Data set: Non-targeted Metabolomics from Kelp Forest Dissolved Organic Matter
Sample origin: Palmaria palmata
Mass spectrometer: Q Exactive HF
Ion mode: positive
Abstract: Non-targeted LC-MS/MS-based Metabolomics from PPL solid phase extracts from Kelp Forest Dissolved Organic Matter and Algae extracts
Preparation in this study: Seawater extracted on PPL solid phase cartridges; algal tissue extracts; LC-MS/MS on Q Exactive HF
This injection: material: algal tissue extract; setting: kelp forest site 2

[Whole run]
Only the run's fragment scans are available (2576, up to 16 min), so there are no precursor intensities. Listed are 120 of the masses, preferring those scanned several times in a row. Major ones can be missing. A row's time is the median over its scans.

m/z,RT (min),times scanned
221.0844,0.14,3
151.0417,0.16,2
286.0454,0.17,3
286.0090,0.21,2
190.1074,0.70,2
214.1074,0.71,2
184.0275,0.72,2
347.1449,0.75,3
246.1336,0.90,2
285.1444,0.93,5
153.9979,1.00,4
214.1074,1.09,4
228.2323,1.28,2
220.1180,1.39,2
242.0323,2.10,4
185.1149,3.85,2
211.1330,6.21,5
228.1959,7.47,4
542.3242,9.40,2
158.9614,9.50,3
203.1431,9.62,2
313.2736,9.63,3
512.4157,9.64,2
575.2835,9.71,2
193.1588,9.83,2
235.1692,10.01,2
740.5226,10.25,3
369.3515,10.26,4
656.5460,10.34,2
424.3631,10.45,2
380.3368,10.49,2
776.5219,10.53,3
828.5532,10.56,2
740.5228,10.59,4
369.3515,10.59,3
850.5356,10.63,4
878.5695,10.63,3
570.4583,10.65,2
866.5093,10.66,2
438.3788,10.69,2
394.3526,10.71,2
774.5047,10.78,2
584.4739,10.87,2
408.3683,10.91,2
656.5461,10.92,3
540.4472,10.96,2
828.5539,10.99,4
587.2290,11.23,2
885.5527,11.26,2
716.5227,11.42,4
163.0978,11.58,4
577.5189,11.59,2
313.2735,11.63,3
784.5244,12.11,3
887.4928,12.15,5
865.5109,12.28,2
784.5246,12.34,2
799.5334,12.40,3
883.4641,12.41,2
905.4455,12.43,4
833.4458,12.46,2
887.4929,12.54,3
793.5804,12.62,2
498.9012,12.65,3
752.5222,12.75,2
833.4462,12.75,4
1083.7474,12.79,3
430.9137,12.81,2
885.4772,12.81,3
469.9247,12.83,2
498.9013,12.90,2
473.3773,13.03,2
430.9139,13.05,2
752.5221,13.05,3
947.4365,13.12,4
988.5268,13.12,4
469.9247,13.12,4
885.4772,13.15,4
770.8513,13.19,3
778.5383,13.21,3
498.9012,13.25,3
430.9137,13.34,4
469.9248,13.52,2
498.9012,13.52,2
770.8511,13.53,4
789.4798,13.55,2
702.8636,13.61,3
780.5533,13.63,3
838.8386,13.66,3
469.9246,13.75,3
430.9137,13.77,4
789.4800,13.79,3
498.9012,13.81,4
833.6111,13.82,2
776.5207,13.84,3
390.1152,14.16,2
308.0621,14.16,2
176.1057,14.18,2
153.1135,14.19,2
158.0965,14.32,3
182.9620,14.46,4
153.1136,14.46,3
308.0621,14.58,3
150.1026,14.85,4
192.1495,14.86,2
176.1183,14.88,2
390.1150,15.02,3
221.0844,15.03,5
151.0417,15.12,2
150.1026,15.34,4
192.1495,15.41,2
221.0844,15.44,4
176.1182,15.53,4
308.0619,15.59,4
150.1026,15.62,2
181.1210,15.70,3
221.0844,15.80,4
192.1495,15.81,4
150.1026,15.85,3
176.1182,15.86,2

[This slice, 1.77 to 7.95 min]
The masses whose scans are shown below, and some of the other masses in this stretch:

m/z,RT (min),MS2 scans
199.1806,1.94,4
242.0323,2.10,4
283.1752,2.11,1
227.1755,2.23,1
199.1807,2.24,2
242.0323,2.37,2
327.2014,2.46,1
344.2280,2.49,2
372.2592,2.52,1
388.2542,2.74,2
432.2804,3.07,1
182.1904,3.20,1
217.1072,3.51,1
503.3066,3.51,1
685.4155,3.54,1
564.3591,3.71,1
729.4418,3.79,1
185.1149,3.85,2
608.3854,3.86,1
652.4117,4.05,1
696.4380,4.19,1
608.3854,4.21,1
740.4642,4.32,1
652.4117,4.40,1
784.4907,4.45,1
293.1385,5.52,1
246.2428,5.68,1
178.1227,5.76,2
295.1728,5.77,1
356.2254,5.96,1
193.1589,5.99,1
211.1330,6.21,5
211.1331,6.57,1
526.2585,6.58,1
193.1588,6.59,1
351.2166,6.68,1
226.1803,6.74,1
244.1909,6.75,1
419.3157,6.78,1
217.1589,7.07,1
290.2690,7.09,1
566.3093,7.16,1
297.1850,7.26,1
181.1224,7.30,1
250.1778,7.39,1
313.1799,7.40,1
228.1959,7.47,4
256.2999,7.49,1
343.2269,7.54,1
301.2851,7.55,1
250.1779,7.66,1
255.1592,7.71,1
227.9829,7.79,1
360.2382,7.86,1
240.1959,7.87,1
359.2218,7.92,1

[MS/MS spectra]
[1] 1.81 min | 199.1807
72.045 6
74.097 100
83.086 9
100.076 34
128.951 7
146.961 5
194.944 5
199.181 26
Ion C11H23N2O+, likely [M+H]+ of C11H22N2O; structure open. (p = 0.95). Class: Organic carbonic acids and derivatives.
Assigned peaks: 199.181 = precursor | 100.076 = C5H10NO+ (loss of C6H13N) | 83.086 = C6H11+ (loss of C5H12N2O) | 74.097 = C4H12N+ (loss of C7H11NO) | 72.045 = C3H6NO+ (loss of C8H17N)
Ranked candidates for C11H22N2O [M+H]+: 3-cyclohexyl-1,1-diethylurea, CCN(CC)C(=O)NC1CCCCC1: 0.20 | other: 0.80

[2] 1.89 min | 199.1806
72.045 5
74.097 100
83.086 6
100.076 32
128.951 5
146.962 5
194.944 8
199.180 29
Ion C11H23N2O+, likely [M+H]+ of C11H22N2O; structure open. (p = 0.97). Class: Organic carbonic acids and derivatives.
Assigned peaks: 199.180 = precursor | 100.076 = C5H10NO+ (loss of C6H13N) | 83.086 = C6H11+ (loss of C5H12N2O) | 74.097 = C4H12N+ (loss of C7H11NO) | 72.045 = C3H6NO+ (loss of C8H17N)
Ranked candidates for C11H22N2O [M+H]+: 3-cyclohexyl-1,1-diethylurea, CCN(CC)C(=O)NC1CCCCC1: 0.45 | other: 0.55

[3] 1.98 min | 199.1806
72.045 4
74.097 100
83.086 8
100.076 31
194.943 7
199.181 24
Ion C11H23N2O+, likely [M+H]+ of C11H22N2O; structure open. (p = 0.95). Class: Organic carbonic acids and derivatives.
Assigned peaks: 199.181 = precursor | 100.076 = C5H10NO+ (loss of C6H13N) | 83.086 = C6H11+ (loss of C5H12N2O) | 74.097 = C4H12N+ (loss of C7H11NO) | 72.045 = C3H6NO+ (loss of C8H17N)
Ranked candidates for C11H22N2O [M+H]+: 3-cyclohexyl-1,1-diethylurea, CCN(CC)C(=O)NC1CCCCC1: 0.20 | other: 0.80

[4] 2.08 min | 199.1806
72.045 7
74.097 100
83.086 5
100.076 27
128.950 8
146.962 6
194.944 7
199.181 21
Ion C11H23N2O+, likely [M+H]+ of C11H22N2O; structure open. (p = 0.97).
Assigned peaks: 199.181 = precursor | 100.076 = C5H10NO+ (loss of C6H13N) | 83.086 = C6H11+ (loss of C5H12N2O) | 74.097 = C4H12N+ (loss of C7H11NO) | 72.045 = C3H6NO+ (loss of C8H17N)
Ranked candidates for C11H22N2O [M+H]+: 3-cyclohexyl-1,1-diethylurea, CCN(CC)C(=O)NC1CCCCC1: 0.45 | other: 0.55

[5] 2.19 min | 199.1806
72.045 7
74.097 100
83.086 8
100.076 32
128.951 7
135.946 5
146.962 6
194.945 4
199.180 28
Ion C11H23N2O+, likely [M+H]+ of C11H22N2O; structure open. (p = 0.97). Class: Organic carbonic acids and derivatives.
Assigned peaks: 199.180 = precursor | 100.076 = C5H10NO+ (loss of C6H13N) | 83.086 = C6H11+ (loss of C5H12N2O) | 74.097 = C4H12N+ (loss of C7H11NO) | 72.045 = C3H6NO+ (loss of C8H17N)
Ranked candidates for C11H22N2O [M+H]+: 3-cyclohexyl-1,1-diethylurea, CCN(CC)C(=O)NC1CCCCC1: 0.45 | other: 0.55

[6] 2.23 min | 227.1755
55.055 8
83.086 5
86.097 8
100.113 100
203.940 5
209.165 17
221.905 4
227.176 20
The ion is C12H23N2O2+. (p = 0.99).
Assigned peaks: 227.176 = precursor | 209.165 = C12H21N2O+ (loss of H2O) | 100.113 = C6H14N+ (loss of C6H9NO2) | 86.097 = C5H12N+ (loss of C7H11NO2) | 83.086 = C6H11+ (loss of C6H12N2O2) | 55.055 = C4H7+ (loss of C8H16N2O2)

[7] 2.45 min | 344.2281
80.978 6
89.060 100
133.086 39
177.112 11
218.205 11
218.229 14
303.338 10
Best structure, with high confidence: heptaethylene glycol, OCCOCCOCCOCCOCCOCCOCCO (C14H30O8, [M+NH4]+). (p = 0.91). Class: Organooxygen compounds.
Assigned peaks: 177.112 = C8H17O4+ from *CCOCCOCCOCCO | 133.086 = C6H13O3+ from *CCOCCOCCO | 89.060 = C4H9O2+ from *CCOCCO
Ranked candidates for C14H30O8 [M+NH4]+: heptaethylene glycol, OCCOCCOCCOCCOCCOCCOCCO: 0.91 | other: 0.09

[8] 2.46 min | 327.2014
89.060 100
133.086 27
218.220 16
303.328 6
Elutes with scan 7, and the two masses fit one molecule, C14H30O8, as [M+NH4]+ there and [M+H]+ here. Best structure, with high confidence: heptaethylene glycol, OCCOCCOCCOCCOCCOCCOCCO (C14H30O8, [M+H]+). (p = 0.97). Class: Organooxygen compounds.
Assigned peaks: 133.086 = C6H13O3+ from *CCOCCOCCO | 89.060 = C4H9O2+ from *CCOCCO
Ranked candidates for C14H30O8 [M+H]+: heptaethylene glycol, OCCOCCOCCOCCOCCOCCOCCO: 0.97 | other: 0.03

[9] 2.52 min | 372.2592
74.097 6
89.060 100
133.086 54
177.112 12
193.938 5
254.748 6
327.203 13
Ion C16H38NO8+, likely [M+NH4]+ of C16H34O8; structure open. (p = 0.97). Class: Organooxygen compounds.
Assigned peaks: 327.203 = C14H31O8+ (loss of C2H7N) | 177.112 = C8H17O4+ | 133.086 = C6H13O3+ | 89.060 = C4H9O2+

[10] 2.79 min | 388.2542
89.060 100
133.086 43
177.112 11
Best structure, with high confidence: Octaethylene glycol, OCCOCCOCCOCCOCCOCCOCCOCCO (C16H34O9, [M+NH4]+). (p = 0.91).
Assigned peaks: 177.112 = C8H17O4+ from *CCOCCOCCOCCO | 133.086 = C6H13O3+ from *CCOCCOCCO | 89.060 = C4H9O2+ from *CCOCCO
Ranked candidates for C16H34O9 [M+NH4]+: Octaethylene glycol, OCCOCCOCCOCCOCCOCCOCCOCCO: 0.91 | other: 0.09

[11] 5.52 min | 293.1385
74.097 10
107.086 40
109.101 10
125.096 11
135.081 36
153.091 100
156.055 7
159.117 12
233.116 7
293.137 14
Ion C16H21O5+, likely [M+H]+ of C16H20O5; structure open. (p = 0.90).
Assigned peaks: 293.137 = precursor | 159.117 = C12H15+ (loss of C4H6O5) | 153.091 = C9H13O2+ (loss of C7H8O3) | 135.081 = C9H11O+ (loss of C7H10O4) | 125.096 = C8H13O+ (loss of C8H8O4) | 109.101 = C8H13+ (loss of C8H8O5) | 107.086 = C8H11+ (loss of C8H10O5)

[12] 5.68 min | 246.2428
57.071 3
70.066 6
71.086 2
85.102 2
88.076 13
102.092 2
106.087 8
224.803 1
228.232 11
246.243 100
The ion is C14H32NO2+. (p = 1.00).
Assigned peaks: 246.243 = precursor | 228.232 = C14H30NO+ (loss of H2O) | 85.102 = C6H13+ (loss of C8H19NO2) | 71.086 = C5H11+ (loss of C9H21NO2) | 57.071 = C4H9+ (loss of C10H23NO2)

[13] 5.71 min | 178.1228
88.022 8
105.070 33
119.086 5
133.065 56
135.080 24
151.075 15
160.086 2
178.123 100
The ion is C11H16NO+. (p = 0.99).
Assigned peaks: 178.123 = precursor | 135.080 = C9H11O+ (loss of C2H5N) | 133.065 = C9H9O+ (loss of C2H7N) | 119.086 = C9H11+ (loss of C2H5NO) | 105.070 = C8H9+ (loss of C3H7NO)

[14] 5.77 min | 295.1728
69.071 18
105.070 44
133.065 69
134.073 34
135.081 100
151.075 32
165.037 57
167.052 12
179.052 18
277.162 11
Ion formula probably C17H27O2S+. (p = 0.79).
Assigned peaks: 277.162 = C17H25OS+ (loss of H2O) | 179.052 = C10H11OS+ (loss of C7H16O) | 167.052 = C9H11OS+ (loss of C8H16O) | 165.037 = C9H9OS+ (loss of C8H18O) | 151.075 = C9H11O2+ (loss of C8H16S) | 135.081 = C9H11O+ (loss of C8H16OS) | 134.073 = C9H10O+• | 133.065 = C9H9O+ (loss of C8H18OS) | 105.070 = C8H9+ (loss of C9H18O2S) | 69.071 = C5H9+

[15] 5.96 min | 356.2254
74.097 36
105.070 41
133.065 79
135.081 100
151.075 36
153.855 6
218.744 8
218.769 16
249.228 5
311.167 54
Low-mass fragments fit 135.081 C9H11O+, 105.070 C8H9+, 74.097 C4H12N+.

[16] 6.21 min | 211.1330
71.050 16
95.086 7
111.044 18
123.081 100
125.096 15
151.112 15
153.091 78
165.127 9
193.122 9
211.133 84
The ion is C12H19O3+. (p = 1.00).
Assigned peaks: 211.133 = precursor | 193.122 = C12H17O2+ (loss of H2O) | 165.127 = C11H17O+ (loss of CH2O2) | 153.091 = C9H13O2+ (loss of C3H6O) | 151.112 = C10H15O+ (loss of C2H4O2) | 125.096 = C8H13O+ (loss of C4H6O2) | 123.081 = C8H11O+ (loss of C4H8O2) | 111.044 = C6H7O2+ (loss of C6H12O) | 95.086 = C7H11+ (loss of C5H8O3) | 71.050 = C4H7O+ (loss of C8H12O2)

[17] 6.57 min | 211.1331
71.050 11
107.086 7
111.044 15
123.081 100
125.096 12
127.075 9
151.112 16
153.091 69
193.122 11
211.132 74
The ion is C12H19O3+. (p = 1.00).
Assigned peaks: 211.132 = precursor | 193.122 = C12H17O2+ (loss of H2O) | 153.091 = C9H13O2+ (loss of C3H6O) | 151.112 = C10H15O+ (loss of C2H4O2) | 127.075 = C7H11O2+ (loss of C5H8O) | 125.096 = C8H13O+ (loss of C4H6O2) | 123.081 = C8H11O+ (loss of C4H8O2) | 111.044 = C6H7O2+ (loss of C6H12O) | 107.086 = C8H11+ (loss of C4H8O3) | 71.050 = C4H7O+ (loss of C8H12O2)

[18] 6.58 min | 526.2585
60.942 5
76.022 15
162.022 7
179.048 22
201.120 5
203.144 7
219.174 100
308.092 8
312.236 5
Ion C25H40N3O7S+, likely [M+H]+ of C25H39N3O7S; structure open. (p = 0.93).
Assigned peaks: 312.236 = C18H34NOS+ | 308.092 = C10H18N3O6S+ | 219.174 = C15H23O+ | 203.144 = C14H19O+ | 179.048 = C5H11N2O3S+ | 162.022 = C5H8NO3S+ | 76.022 = C2H6NS+

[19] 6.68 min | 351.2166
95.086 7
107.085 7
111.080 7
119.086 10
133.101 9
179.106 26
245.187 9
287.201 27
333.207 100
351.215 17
Ion C20H31O5+, likely [M+H]+ of C20H30O5; structure open. (p = 0.94).
Assigned peaks: 351.215 = precursor | 333.207 = C20H29O4+ (loss of H2O) | 287.201 = C19H27O2+ (loss of CH2O2 + H2O) | 179.106 = C11H15O2+ (loss of C9H16O3) | 133.101 = C10H13+ | 119.086 = C9H11+ | 111.080 = C7H11O+ | 107.085 = C8H11+ | 95.086 = C7H11+

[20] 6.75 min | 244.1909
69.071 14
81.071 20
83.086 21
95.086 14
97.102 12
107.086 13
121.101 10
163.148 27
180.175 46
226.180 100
Ion C13H26NO3+, likely [M+H]+ of C13H25NO3; structure open. (p = 0.97). Class: Fatty Acyls.
Assigned peaks: 226.180 = C13H24NO2+ (loss of H2O) | 180.175 = C12H22N+ (loss of CH2O2 + H2O) | 163.148 = C12H19+ | 121.101 = C9H13+ | 107.086 = C8H11+ | 97.102 = C7H13+ (loss of C6H13NO3) | 95.086 = C7H11+ (loss of C6H15NO3) | 83.086 = C6H11+ (loss of C7H15NO3) | 81.071 = C6H9+ (loss of C7H17NO3) | 69.071 = C5H9+ (loss of C8H17NO3)
Ranked candidates for C13H25NO3 [M+H]+: 13-amino-13-oxotridecanoic acid, NC(=O)CCCCCCCCCCCC(=O)O (in silico): 0.21 | other: 0.79

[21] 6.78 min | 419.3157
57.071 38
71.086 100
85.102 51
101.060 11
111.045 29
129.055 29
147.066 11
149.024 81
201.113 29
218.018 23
The ion is C26H43O4+. (p = 1.00). Class: Benzene and substituted derivatives.
Assigned peaks: 201.113 = C10H17O4+ | 149.024 = C8H5O3+ | 147.066 = C6H11O4+ | 129.055 = C6H9O3+ | 111.045 = C6H7O2+ | 101.060 = C5H9O2+ | 85.102 = C6H13+ | 71.086 = C5H11+ | 57.071 = C4H9+

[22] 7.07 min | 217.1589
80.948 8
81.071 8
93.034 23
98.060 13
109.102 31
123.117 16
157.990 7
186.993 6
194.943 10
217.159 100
The ion is C15H21O+. A better scan would help confirm this. (p = 0.97).
Assigned peaks: 217.159 = precursor | 123.117 = C9H15+ (loss of C6H6O) | 109.102 = C8H13+ (loss of C7H8O) | 93.034 = C6H5O+ (loss of C9H16) | 81.071 = C6H9+ (loss of C9H12O)

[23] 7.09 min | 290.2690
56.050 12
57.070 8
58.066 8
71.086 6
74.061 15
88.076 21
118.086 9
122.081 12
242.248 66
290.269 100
The ion is C16H36NO3+. (p = 0.99). Class: Organonitrogen compounds.
Assigned peaks: 290.269 = precursor | 242.248 = C15H32NO+ (loss of CH4O2) | 122.081 = C4H12NO3+ (loss of C12H24) | 118.086 = C5H12NO2+ (loss of C11H24O) | 88.076 = C4H10NO+ | 74.061 = C3H8NO+ | 71.086 = C5H11+ | 58.066 = C3H8N+ | 57.070 = C4H9+ | 56.050 = C3H6N+

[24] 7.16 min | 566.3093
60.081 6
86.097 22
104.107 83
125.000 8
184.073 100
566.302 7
Ion formula probably C26H49NO10P+. (p = 0.63).
Assigned peaks: 184.073 = C5H15NO4P+ | 125.000 = C2H6O4P+ | 104.107 = C5H14NO+ | 86.097 = C5H12N+ | 60.081 = C3H10N+

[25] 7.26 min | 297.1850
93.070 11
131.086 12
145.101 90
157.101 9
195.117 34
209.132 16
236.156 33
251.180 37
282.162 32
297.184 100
The ion is C20H25O2+. (p = 1.00). Class: Prenol lipids.
Assigned peaks: 297.184 = precursor | 282.162 = C19H22O2+• | 251.180 = C19H23+ (loss of CH2O2) | 236.156 = C18H20+• | 209.132 = C16H17+ (loss of C4H8O2) | 195.117 = C15H15+ (loss of C5H10O2) | 157.101 = C12H13+ (loss of C8H12O2) | 145.101 = C11H13+ (loss of C9H12O2) | 131.086 = C10H11+ (loss of C10H14O2) | 93.070 = C7H9+

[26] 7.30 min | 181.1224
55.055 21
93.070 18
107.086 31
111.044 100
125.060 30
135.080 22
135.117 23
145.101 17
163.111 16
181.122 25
Ion C11H17O2+, likely [M+H]+ of C11H16O2; structure open. (p = 0.85).
Assigned peaks: 181.122 = precursor | 163.111 = C11H15O+ (loss of H2O) | 145.101 = C11H13+ (loss of 2 H2O) | 135.117 = C10H15+ (loss of CH2O2) | 135.080 = C9H11O+ (loss of C2H6O) | 125.060 = C7H9O2+ (loss of C4H8) | 111.044 = C6H7O2+ (loss of C5H10) | 107.086 = C8H11+ (loss of C3H6O2) | 93.070 = C7H9+ (loss of C4H8O2) | 55.055 = C4H7+ (loss of C7H10O2)

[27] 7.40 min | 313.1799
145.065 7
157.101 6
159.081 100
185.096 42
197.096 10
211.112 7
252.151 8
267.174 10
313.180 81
The ion is C20H25O3+. (p = 1.00). Class: Prenol lipids.
Assigned peaks: 313.180 = precursor | 211.112 = C15H15O+ (loss of C5H10O2) | 197.096 = C14H13O+ (loss of C6H12O2) | 185.096 = C13H13O+ (loss of C7H12O2) | 159.081 = C11H11O+ (loss of C9H14O2) | 157.101 = C12H13+ (loss of C8H12O3) | 145.065 = C10H9O+ (loss of C10H16O2)

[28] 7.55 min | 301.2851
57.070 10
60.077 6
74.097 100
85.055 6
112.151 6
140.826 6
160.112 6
Ion formula probably C17H37N2O2+. (p = 0.75).
Assigned peaks: 74.097 = C4H12N+ | 57.070 = C4H9+

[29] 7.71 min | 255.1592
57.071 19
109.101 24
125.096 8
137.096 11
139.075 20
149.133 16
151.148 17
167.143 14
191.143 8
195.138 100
Ion C14H23O4+, likely [M+H]+ of C14H22O4; structure open. (p = 0.91).
Assigned peaks: 195.138 = C12H19O2+ (loss of C2H4O2) | 191.143 = C13H19O+ (loss of CH2O2 + H2O) | 167.143 = C11H19O+ (loss of C3H4O3) | 151.148 = C11H19+ (loss of C3H4O4) | 149.133 = C11H17+ (loss of C3H6O4) | 139.075 = C8H11O2+ (loss of C6H12O2) | 137.096 = C9H13O+ (loss of C5H10O3) | 125.096 = C8H13O+ (loss of C6H10O3) | 109.101 = C8H13+ (loss of C6H10O4) | 57.071 = C4H9+ (loss of C10H14O4)

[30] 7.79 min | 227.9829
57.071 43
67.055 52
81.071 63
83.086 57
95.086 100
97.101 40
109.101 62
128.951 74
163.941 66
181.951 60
Reads as iron adduct ion (FeC6H8N2O4+). (p = 0.84)

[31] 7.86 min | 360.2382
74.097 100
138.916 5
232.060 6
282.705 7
The ion is C18H34NO6+. (p = 0.92).
Assigned peaks: 74.097 = C4H12N+

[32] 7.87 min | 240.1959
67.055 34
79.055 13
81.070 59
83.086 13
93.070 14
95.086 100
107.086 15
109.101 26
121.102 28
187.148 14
The ion is C14H26NO2+. (p = 0.99).
Assigned peaks: 187.148 = C14H19+ (loss of 2 H2O + NH3) | 121.102 = C9H13+ (loss of C5H13NO2) | 109.101 = C8H13+ (loss of C6H13NO2) | 107.086 = C8H11+ (loss of C6H15NO2) | 95.086 = C7H11+ (loss of C7H15NO2) | 93.070 = C7H9+ (loss of C7H17NO2) | 83.086 = C6H11+ (loss of C8H15NO2) | 81.070 = C6H9+ (loss of C8H17NO2) | 79.055 = C6H7+ (loss of C8H19NO2) | 67.055 = C5H7+ (loss of C9H19NO2)

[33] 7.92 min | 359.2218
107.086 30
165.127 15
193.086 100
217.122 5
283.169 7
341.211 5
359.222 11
The ion is C22H31O4+. (p = 1.00).
Assigned peaks: 359.222 = precursor | 341.211 = C22H29O3+ (loss of H2O) | 283.169 = C19H23O2+ (loss of C3H8O2) | 217.122 = C14H17O2+ (loss of C8H14O2) | 193.086 = C11H13O3+ (loss of C11H18O) | 165.127 = C11H17O+ (loss of C11H14O3) | 107.086 = C8H11+

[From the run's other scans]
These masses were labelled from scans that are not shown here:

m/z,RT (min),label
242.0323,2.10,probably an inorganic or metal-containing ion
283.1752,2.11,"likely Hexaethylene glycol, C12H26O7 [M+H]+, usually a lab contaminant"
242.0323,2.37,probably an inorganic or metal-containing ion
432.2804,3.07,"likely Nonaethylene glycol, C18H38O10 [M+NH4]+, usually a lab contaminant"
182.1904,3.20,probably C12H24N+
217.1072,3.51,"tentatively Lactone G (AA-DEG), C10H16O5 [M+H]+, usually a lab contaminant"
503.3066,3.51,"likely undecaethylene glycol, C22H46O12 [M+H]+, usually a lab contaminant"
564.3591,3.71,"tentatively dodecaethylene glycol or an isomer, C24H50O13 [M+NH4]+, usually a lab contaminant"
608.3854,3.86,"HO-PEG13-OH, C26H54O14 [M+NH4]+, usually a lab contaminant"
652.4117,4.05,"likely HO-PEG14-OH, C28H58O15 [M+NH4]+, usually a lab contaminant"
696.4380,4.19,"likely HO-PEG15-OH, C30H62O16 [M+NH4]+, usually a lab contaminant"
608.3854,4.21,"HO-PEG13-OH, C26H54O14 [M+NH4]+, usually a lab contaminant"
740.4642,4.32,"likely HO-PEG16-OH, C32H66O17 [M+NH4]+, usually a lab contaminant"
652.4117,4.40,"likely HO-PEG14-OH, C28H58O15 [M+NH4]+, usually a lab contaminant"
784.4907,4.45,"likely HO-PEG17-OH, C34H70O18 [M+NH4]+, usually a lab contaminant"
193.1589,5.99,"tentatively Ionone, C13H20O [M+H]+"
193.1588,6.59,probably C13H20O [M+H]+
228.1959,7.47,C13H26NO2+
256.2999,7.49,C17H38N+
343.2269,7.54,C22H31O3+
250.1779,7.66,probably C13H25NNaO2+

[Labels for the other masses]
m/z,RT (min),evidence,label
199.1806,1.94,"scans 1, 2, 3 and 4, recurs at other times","probably C11H22N2O [M+H]+ (perhaps background, or a peak's tail)"
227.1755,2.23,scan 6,C12H23N2O2+
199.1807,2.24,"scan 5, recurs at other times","probably C11H22N2O [M+H]+ (perhaps background, or a peak's tail)"
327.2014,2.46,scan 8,"heptaethylene glycol, C14H30O8 [M+H]+, usually a lab contaminant"
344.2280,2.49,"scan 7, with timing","probably [M+NH4]+ of the molecule that gives 327.2014 (heptaethylene glycol), usually a lab contaminant"
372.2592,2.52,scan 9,probably C16H34O8 [M+NH4]+
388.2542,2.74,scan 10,"Octaethylene glycol, C16H34O9 [M+NH4]+, usually a lab contaminant"
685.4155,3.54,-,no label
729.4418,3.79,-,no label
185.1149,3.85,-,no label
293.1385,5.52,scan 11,probably C16H20O5 [M+H]+
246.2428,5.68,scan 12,C14H32NO2+
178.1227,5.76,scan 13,C11H16NO+
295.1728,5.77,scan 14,tentatively C17H27O2S+
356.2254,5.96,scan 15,no label
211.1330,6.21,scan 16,C12H19O3+
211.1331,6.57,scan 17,C12H19O3+
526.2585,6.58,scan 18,probably C25H39N3O7S [M+H]+
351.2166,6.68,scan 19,probably C20H30O5 [M+H]+
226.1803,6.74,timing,probably [M+H-H2O]+ of the molecule that gives 244.1909 (C13H25NO3)
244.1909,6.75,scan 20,probably C13H25NO3 [M+H]+
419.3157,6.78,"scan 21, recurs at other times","C26H43O4+ (perhaps background, or a peak's tail)"
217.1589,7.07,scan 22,probably C15H21O+
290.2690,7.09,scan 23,C16H36NO3+
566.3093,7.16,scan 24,tentatively C26H49NO10P+
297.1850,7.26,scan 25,C20H25O2+
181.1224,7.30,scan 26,probably C11H16O2 [M+H]+
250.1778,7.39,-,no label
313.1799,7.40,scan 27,C20H25O3+
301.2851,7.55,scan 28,tentatively C17H37N2O2+
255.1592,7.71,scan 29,probably C14H22O4 [M+H]+
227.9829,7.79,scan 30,probably an iron adduct ion
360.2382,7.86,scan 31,C18H34NO6+
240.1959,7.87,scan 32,C14H26NO2+
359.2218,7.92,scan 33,C22H31O4+

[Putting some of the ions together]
- At 2.46 min, 2 masses probably come from one molecule, heptaethylene glycol (C14H30O8), usually a lab contaminant: 327.2014 [M+H]+ and 344.2280 [M+NH4]+.
- At 6.75 min, 2 masses probably come from one molecule, C13H25NO3: 244.1909 [M+H]+ and 226.1803 [M+H-H2O]+.